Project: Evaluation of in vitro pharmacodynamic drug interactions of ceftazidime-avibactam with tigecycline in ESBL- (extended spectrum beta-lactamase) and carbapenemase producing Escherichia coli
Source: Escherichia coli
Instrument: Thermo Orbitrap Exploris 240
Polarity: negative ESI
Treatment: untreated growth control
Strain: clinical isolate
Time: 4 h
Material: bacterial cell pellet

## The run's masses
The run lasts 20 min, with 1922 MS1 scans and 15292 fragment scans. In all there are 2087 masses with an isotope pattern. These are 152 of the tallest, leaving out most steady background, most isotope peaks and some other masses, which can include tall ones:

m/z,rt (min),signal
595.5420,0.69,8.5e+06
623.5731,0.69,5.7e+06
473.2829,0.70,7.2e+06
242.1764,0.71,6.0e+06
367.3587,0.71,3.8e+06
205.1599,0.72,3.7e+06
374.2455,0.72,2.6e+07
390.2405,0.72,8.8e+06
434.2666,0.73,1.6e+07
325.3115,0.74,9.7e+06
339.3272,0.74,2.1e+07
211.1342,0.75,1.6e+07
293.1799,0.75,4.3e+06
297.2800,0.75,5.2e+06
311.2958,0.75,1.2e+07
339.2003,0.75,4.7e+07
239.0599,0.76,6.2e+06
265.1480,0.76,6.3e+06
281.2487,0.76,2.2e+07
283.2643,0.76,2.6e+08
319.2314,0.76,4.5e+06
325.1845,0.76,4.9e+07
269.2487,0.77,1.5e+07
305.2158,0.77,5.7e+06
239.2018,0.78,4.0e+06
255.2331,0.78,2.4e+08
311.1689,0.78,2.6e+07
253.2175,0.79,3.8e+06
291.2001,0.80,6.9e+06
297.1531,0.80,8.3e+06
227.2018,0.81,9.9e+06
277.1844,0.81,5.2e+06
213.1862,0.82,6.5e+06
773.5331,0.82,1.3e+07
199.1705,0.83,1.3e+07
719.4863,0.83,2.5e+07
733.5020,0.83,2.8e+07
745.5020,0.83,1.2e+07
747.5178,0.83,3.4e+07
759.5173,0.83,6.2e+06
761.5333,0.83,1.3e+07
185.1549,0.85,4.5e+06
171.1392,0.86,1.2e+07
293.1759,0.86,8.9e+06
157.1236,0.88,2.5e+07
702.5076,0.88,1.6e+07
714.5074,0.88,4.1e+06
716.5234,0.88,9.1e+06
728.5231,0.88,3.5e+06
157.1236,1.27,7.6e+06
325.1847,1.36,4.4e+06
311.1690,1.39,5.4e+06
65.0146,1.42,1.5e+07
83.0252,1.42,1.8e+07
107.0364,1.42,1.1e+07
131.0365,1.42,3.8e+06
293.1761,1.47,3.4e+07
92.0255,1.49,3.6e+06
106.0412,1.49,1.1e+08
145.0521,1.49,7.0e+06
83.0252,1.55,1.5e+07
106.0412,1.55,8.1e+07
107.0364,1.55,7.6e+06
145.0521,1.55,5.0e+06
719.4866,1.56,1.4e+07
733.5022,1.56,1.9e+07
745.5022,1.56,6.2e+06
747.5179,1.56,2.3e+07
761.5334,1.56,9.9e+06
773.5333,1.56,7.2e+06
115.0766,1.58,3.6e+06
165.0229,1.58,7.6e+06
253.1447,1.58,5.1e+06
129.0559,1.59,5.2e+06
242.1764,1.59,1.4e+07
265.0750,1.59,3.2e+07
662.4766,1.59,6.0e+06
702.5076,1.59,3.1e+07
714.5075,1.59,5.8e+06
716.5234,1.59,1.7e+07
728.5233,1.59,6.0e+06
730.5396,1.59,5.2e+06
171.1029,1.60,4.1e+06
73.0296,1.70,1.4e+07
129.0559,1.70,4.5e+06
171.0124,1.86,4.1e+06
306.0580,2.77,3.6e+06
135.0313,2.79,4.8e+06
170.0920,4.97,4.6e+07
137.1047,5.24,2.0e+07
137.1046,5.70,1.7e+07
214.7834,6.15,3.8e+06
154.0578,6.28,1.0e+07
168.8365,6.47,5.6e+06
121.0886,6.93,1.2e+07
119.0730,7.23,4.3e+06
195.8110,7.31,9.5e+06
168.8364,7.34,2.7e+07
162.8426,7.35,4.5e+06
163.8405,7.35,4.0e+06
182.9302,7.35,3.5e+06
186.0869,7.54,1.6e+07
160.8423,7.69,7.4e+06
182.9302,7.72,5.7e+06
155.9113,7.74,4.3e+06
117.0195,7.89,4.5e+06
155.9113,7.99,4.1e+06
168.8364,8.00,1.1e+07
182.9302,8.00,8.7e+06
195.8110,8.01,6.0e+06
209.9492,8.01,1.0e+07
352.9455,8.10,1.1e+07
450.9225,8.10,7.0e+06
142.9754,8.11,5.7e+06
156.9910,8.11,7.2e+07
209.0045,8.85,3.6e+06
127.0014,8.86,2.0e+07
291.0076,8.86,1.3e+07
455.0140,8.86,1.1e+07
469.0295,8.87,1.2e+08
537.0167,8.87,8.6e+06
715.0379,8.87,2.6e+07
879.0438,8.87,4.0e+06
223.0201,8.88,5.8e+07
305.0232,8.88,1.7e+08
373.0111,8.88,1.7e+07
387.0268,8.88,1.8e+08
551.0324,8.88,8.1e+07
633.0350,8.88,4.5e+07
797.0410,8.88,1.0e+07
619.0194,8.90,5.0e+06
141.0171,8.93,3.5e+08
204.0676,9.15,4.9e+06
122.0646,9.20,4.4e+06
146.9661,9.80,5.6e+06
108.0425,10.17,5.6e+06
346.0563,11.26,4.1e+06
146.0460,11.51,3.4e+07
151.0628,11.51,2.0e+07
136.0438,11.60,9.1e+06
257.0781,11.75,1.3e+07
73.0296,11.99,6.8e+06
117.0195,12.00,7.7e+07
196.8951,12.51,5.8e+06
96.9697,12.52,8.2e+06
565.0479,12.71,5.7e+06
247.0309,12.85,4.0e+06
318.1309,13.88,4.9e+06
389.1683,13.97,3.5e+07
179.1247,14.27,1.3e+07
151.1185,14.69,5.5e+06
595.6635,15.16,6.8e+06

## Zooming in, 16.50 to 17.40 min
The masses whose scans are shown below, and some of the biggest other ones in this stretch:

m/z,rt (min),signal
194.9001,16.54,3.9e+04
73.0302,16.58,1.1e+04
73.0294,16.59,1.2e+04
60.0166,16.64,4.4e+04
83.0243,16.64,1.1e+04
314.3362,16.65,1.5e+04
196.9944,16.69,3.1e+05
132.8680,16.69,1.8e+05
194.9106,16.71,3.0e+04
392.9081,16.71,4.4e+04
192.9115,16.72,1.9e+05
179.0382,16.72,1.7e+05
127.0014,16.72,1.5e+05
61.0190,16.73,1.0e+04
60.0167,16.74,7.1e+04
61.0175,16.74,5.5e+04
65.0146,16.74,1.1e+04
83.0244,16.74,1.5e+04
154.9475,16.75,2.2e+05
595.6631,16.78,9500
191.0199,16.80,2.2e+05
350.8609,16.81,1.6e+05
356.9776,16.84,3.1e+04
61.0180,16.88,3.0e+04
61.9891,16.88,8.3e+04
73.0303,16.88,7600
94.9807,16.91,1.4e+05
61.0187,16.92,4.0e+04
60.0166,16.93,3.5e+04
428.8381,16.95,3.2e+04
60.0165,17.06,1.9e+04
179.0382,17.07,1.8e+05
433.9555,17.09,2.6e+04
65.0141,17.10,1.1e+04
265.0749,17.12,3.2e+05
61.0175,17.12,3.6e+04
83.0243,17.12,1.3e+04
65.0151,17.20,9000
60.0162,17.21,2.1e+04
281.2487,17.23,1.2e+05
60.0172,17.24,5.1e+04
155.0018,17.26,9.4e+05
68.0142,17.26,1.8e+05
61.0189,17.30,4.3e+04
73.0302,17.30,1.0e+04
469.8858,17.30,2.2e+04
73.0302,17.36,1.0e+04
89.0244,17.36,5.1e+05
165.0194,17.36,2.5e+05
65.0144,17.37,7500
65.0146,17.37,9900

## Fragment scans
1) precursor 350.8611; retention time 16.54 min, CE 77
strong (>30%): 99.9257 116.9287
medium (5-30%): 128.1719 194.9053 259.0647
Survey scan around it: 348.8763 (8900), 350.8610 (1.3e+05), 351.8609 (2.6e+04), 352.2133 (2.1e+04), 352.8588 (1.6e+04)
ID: Likely inorganic or metal-containing ion. (p = 0.80)

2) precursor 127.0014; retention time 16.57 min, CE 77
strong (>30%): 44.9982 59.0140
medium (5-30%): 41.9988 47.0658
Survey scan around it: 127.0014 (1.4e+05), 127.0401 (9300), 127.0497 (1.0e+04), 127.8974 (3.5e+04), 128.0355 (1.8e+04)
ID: Reads as salt cluster ion (C3H4O4Na-). (p = 0.97)

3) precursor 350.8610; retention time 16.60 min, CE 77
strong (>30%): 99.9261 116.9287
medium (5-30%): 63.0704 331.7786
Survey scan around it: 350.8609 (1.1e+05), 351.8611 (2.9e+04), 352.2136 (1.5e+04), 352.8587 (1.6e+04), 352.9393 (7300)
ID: Likely inorganic or metal-containing ion. (p = 0.65)

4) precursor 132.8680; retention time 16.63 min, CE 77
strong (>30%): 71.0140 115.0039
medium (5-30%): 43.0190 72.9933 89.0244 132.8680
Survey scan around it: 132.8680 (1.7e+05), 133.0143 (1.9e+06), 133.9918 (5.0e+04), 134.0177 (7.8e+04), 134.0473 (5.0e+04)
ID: Not annotated. The spectrum may be mixed.

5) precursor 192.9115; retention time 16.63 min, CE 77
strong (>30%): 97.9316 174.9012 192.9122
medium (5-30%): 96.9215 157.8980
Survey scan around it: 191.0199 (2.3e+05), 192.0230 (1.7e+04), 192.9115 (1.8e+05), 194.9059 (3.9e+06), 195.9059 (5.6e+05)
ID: Likely inorganic or metal-containing ion. This scan alone may not settle the call. (p = 0.78)

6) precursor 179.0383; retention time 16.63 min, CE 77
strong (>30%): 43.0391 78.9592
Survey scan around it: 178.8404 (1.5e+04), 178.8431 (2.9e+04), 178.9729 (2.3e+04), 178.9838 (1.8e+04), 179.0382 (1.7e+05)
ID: Tentative composition C6H11O4S-. This scan alone may not settle the call.

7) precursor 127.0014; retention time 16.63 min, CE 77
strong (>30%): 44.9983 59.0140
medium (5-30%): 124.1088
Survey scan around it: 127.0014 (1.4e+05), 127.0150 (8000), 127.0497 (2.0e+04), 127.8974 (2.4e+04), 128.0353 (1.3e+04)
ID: Reads as salt cluster ion (C3H4O4Na-). This scan alone may not settle the call. (p = 0.95)

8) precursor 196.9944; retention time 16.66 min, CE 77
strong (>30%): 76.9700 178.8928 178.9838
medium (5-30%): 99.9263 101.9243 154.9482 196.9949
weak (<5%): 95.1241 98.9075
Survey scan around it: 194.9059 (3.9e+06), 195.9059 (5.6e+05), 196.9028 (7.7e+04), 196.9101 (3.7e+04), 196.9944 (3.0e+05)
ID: Likely inorganic or metal-containing ion. (p = 0.80)

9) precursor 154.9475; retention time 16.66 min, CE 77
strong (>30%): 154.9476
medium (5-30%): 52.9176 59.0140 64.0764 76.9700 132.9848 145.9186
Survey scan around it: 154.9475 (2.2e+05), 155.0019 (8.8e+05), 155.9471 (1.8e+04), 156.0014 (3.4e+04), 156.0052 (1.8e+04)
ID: Tentative composition C2H3O4S2-. This scan alone may not settle the call. (p = 0.87) The spectrum may be mixed.

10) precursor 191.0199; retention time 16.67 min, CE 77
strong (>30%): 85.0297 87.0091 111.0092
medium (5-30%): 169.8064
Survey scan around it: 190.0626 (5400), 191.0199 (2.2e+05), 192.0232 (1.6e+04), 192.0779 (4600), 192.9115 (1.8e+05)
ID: [M-H]- of C6H8O7; probably Citric acid, O=C(O)CC(O)(CC(=O)O)C(=O)O or a near isomer. (p = 0.81).
Candidates for C6H8O7 [M-H]-, with the chance of each:
Citric acid, O=C(O)CC(O)(CC(=O)O)C(=O)O: 48%
2-(dioxiran-3-ylmethyl)-2-hydroxybutanedioic acid, O=C(O)CC(O)(CC1OO1)C(=O)O: 6%
Glucaro-1,4-lactone, O=C1OC(C(O)C(=O)O)C(O)C1O: 3%
not listed: 43%

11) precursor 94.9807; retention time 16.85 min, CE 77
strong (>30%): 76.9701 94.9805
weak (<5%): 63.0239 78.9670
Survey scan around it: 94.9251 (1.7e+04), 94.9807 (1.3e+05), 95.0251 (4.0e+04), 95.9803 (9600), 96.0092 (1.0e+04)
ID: Ion formula CH3O3S-; adduct and structure open. (p = 0.92).
Candidates for CH4O3S [M-H]-, with the chance of each:
Methanesulfonic acid, CS(=O)(=O)O: 28%
C=S(=O)(O)O: 4%
not listed: 68%

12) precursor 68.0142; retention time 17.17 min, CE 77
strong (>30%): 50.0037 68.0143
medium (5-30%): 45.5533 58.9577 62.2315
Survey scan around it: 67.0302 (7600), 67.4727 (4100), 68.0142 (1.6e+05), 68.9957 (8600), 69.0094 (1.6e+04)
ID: Losses from the precursor: H2O to 50.0037. Ion C3H2NO-, likely [M-H]- of C3H3NO; structure open. This scan alone may not settle the call. (p = 0.91)

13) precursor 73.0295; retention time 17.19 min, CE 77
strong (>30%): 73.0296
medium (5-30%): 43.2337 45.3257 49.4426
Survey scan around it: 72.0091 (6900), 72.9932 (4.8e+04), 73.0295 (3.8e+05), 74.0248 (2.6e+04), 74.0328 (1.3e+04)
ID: Tentative composition C3H5O2-. This scan alone may not settle the call.

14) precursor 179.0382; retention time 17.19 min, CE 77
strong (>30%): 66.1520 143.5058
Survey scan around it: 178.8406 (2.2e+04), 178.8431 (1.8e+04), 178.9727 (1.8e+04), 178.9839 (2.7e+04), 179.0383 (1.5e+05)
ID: Tentative composition C6H11O4S-. This scan alone may not settle the call.

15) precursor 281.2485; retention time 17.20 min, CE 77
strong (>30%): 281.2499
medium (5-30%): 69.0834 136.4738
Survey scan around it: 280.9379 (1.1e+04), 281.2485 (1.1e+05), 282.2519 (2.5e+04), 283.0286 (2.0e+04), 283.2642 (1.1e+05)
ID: Ion formula C18H33O2-; adduct and structure open. This scan alone may not settle the call.

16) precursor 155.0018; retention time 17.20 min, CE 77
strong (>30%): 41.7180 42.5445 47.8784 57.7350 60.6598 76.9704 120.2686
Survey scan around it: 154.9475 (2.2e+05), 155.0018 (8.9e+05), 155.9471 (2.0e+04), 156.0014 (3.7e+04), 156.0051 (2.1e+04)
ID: Ion formula C3H7O5S-; adduct and structure open. This scan alone may not settle the call.

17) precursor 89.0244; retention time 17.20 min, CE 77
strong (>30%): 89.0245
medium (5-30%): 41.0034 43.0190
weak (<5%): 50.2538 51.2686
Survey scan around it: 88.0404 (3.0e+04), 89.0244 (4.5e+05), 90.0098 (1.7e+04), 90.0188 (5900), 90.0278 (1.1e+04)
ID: Losses from the precursor: CH2O2 to 43.0190. Fragments: 43.0190 C2H3O-, 41.0034 C2HO-. Ion formula C3H5O3-; adduct and structure open. (p = 1.00)

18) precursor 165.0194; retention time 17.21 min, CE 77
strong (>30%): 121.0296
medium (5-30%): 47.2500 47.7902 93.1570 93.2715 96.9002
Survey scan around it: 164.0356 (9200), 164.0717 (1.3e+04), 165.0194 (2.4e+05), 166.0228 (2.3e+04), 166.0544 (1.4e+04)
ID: Losses from the precursor: CO2 to 121.0296. Ion C8H5O4-, likely [M-H]- of C8H6O4; structure open. This scan alone may not settle the call. (p = 0.90)

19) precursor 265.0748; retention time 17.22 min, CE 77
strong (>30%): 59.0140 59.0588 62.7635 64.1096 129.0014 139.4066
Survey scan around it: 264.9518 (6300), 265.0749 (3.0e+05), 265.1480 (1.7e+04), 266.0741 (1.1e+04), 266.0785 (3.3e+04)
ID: Tentative composition C10H17O6S-. This scan alone may not settle the call. Much of the strong signal is not assigned to this ion.

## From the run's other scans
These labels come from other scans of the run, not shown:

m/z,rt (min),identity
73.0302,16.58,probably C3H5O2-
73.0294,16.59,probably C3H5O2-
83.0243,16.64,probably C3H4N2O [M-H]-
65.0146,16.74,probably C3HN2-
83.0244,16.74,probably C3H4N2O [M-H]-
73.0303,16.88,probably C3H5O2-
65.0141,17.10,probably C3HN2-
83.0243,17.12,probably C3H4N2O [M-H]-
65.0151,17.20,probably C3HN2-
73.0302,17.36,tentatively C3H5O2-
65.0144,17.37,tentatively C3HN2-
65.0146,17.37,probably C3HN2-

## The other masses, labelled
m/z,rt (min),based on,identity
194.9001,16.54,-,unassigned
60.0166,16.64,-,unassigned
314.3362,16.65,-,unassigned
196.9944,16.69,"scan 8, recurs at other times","probably an inorganic or metal-containing ion (perhaps background, or a peak's tail)"
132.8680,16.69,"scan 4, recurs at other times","unassigned (perhaps background, or a peak's tail)"
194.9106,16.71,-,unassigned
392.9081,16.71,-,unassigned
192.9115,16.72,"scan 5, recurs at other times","probably an inorganic or metal-containing ion (perhaps background, or a peak's tail)"
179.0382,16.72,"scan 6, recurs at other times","tentatively C6H11O4S- (perhaps background, or a peak's tail)"
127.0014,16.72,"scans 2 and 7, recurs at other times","probably a salt cluster ion (perhaps background, or a peak's tail)"
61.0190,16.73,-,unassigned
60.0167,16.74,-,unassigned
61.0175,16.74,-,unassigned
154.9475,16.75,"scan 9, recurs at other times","tentatively C2H3O4S2- (the spectrum may be mixed) (perhaps background, or a peak's tail)"
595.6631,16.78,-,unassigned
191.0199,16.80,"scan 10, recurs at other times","likely Citric acid or an isomer, C6H8O7 [M-H]- (perhaps background, or a peak's tail)"
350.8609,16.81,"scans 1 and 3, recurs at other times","probably an inorganic or metal-containing ion (perhaps background, or a peak's tail)"
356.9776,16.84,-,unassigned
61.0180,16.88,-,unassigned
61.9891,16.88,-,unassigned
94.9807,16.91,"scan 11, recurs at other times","CH3O3S- (perhaps background, or a peak's tail)"
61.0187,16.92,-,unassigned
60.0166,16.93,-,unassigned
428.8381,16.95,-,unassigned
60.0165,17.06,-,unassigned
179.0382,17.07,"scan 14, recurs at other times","tentatively C6H11O4S- (perhaps background, or a peak's tail)"
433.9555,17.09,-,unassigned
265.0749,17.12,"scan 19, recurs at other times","tentatively C10H17O6S- (the spectrum may be mixed) (perhaps background, or a peak's tail)"
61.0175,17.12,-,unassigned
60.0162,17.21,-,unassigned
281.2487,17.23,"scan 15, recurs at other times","probably C18H33O2- (perhaps background, or a peak's tail)"
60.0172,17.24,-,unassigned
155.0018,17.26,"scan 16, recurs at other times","probably C3H7O5S- (perhaps background, or a peak's tail)"
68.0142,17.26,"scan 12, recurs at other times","probably C3H3NO [M-H]- (perhaps background, or a peak's tail)"
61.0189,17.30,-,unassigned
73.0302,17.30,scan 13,tentatively C3H5O2-
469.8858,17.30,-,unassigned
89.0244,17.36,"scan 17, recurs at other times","C3H5O3- (perhaps background, or a peak's tail)"
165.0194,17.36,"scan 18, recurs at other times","probably C8H6O4 [M-H]- (perhaps background, or a peak's tail)"